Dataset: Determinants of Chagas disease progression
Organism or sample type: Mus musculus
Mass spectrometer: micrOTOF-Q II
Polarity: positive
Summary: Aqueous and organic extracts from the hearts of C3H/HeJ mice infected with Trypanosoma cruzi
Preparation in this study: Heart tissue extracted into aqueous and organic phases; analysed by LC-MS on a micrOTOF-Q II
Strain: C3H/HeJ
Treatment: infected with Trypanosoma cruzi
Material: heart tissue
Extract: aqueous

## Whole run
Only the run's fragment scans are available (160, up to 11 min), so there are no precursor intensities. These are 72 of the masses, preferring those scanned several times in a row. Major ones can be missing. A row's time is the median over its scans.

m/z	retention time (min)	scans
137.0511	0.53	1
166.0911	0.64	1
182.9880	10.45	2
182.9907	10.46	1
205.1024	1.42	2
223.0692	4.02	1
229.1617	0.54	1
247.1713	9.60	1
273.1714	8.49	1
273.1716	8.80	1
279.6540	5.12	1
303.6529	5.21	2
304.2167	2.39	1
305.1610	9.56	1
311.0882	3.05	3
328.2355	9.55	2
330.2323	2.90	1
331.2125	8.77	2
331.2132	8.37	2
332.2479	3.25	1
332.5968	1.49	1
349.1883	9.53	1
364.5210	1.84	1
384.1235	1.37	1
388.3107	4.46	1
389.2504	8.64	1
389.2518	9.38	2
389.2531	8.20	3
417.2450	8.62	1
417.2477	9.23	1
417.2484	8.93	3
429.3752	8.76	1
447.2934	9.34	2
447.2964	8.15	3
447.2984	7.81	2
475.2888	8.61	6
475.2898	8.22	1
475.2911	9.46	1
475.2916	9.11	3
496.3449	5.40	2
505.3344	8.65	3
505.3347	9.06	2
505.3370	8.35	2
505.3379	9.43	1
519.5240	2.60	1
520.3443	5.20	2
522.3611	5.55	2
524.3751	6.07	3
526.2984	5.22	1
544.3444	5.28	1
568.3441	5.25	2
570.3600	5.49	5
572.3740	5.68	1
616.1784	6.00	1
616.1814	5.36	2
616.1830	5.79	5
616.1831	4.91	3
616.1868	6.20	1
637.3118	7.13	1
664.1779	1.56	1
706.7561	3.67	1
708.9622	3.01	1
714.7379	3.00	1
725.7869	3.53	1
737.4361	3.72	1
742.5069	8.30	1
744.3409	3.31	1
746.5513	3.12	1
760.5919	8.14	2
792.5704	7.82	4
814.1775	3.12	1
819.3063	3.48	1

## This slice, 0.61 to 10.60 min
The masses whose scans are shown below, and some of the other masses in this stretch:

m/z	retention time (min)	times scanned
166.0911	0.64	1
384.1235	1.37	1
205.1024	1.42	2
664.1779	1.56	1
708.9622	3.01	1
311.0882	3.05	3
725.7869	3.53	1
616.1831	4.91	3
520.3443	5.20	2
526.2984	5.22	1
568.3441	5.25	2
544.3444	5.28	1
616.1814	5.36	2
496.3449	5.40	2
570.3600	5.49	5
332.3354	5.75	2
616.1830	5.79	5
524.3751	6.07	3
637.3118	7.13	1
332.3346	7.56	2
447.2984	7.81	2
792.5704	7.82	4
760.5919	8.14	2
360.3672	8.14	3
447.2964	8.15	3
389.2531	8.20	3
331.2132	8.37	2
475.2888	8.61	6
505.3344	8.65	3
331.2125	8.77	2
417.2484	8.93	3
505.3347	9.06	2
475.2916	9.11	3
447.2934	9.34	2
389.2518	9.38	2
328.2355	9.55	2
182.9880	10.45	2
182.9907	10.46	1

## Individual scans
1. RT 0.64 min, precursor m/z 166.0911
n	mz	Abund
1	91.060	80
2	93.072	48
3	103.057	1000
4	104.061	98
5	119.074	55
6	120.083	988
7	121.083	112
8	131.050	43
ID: Tentative formulas, best first: C6H16NO2S+ 0.38.

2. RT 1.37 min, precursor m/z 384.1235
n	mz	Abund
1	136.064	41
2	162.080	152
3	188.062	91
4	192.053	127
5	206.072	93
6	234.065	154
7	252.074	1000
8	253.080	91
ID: Tentative formulas, best first: C16H22N3O6S+ 0.15.

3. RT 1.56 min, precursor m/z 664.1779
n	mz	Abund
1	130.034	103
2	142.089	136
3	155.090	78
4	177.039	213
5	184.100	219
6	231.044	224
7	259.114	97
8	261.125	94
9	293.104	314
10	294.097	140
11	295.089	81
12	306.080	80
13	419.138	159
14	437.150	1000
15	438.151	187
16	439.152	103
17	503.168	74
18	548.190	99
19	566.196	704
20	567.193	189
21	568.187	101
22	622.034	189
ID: Losses from the precursor: H3PO4 to 566.196.

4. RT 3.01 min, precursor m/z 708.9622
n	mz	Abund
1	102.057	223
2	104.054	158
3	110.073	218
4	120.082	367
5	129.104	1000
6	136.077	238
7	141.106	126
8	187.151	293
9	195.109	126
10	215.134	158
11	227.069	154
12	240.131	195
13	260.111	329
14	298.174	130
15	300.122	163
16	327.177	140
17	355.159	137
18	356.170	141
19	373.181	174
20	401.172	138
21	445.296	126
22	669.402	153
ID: By mass alone: 102.057 C4H8NO2+.

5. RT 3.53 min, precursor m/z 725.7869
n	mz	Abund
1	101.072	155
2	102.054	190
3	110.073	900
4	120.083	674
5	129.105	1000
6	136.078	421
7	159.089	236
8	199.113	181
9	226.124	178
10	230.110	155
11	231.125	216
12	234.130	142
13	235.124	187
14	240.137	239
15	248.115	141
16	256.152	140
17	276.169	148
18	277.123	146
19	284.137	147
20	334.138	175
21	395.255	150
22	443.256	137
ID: By mass alone: 102.054 C4H8NO2+, 101.072 C4H9N2O+.

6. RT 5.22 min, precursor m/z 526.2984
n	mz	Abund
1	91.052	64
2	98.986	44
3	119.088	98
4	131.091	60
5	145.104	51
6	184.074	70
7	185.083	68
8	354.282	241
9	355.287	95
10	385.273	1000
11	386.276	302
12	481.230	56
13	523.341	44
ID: Composition C27H45NO7P+; not identified further.

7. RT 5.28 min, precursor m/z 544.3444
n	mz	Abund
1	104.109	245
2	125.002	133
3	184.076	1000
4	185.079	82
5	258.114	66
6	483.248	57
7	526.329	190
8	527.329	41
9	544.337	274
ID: Probably LPC 20:4, C28H50NO7P, as [M+H]+. Estimated probability 0.89.
Annotated peaks:
m/z 544.337 C28H51NO7P+ precursor
m/z 526.329 C28H49NO6P+ (H2O lost)
m/z 258.114 C15H16NO3+
m/z 184.076 C12H10NO+

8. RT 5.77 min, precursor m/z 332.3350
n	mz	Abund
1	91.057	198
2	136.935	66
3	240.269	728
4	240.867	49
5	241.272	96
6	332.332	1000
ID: [M]+ of C23H42N; a weak lead is Benzyl-dimethyl-tetradecylammonium, CCCCCCCCCCCCCC[N+](C)(C)Cc1ccccc1 or something close to it. This scan alone may not settle the call. Estimated probability 0.60.
Annotated peaks:
m/z 332.332 C23H42N+ precursor
m/z 240.269 C16H34N+ (C7H8 lost)
Ranked candidates for C23H42N [M]+:
26% Benzyl-dimethyl-tetradecylammonium, CCCCCCCCCCCCCC[N+](C)(C)Cc1ccccc1
74% not listed

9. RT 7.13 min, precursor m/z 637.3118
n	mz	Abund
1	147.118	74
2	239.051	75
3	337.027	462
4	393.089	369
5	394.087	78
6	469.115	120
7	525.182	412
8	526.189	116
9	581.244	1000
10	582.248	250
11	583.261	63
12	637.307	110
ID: Tentative composition C33H51O8P2+. Estimated probability 0.58.
Annotated peaks:
m/z 637.307 C33H51O8P2+ precursor
m/z 583.261 C29H45O8P2+ (C4H6 lost)
m/z 581.244 C29H43O8P2+ (C4H8 lost)
m/z 525.182 C25H35O8P2+
m/z 469.115 C21H27O8P2+
m/z 393.089 C15H23O8P2+
m/z 147.118 C11H15+
Ranked candidates for C33H50O8P2 [M+H]+:
47% CC(C)(C)c1ccc(OP2(=O)OCC3(CO2)COP(=O)(Oc2ccc(C(C)(C)C)cc2C(C)(C)C)OC3)c(C(C)(C)C)c1
53% not listed

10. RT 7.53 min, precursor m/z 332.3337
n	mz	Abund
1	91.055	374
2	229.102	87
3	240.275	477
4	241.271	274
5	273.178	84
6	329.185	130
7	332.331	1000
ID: Tentative composition C23H42N+. This scan alone may not settle the call.

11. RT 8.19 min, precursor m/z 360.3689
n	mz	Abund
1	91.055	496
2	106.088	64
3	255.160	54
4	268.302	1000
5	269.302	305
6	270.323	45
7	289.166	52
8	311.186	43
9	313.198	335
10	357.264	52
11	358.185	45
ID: Likely Cetalkonium, CCCCCCCCCCCCCCCC[N+](C)(C)Cc1ccccc1 or a close isomer (C25H46N, [M]+). This scan alone may not settle the call. Estimated probability 0.77.
Annotated peaks:
m/z 268.302 C18H38N+ (C7H8 lost)
m/z 91.055 C7H7+

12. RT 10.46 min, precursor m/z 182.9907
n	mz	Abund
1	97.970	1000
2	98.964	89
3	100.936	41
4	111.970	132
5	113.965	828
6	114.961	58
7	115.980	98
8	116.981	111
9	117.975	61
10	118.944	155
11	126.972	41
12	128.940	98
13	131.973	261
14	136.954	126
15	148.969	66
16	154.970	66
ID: Reads as inorganic or metal-containing ion. Estimated probability 0.80.

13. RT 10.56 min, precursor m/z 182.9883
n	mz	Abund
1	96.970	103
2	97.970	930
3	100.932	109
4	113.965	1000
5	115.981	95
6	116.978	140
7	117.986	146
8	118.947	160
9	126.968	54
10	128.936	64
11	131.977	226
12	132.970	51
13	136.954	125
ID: Reads as inorganic or metal-containing ion. Estimated probability 0.80.

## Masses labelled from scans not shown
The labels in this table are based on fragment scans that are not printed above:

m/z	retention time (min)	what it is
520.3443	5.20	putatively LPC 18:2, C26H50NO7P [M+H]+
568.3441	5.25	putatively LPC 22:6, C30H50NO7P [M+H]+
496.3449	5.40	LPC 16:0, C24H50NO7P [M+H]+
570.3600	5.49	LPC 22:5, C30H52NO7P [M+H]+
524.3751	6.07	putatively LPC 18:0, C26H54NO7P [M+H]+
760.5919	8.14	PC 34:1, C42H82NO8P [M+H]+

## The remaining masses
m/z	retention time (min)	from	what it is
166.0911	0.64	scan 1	unassigned
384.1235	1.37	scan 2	unassigned
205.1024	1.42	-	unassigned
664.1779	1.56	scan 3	unassigned
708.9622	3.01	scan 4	unassigned
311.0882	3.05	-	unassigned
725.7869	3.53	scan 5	unassigned
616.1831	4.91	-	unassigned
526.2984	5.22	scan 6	probably C27H45NO7P+
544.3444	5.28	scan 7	likely LPC 20:4, C28H50NO7P [M+H]+
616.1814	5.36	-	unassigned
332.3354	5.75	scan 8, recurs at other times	tentatively Benzyl-dimethyl-tetradecylammonium or an isomer, C23H42N [M]+, usually a lab contaminant (perhaps background, or a peak's tail)
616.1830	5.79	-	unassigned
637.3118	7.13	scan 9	tentatively C33H51O8P2+
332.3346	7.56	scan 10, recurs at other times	tentatively C23H42N+ (perhaps background, or a peak's tail)
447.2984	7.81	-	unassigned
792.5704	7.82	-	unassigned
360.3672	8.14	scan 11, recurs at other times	likely Cetalkonium or an isomer, C25H46N [M]+, usually a lab contaminant (perhaps background, or a peak's tail)
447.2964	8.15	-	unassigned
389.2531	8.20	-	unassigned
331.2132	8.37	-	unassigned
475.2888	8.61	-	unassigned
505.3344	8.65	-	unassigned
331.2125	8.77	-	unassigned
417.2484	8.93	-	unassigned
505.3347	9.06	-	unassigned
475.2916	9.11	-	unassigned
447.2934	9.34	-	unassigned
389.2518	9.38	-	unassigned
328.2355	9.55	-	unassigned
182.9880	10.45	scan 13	probably an inorganic or metal-containing ion
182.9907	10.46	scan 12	probably an inorganic or metal-containing ion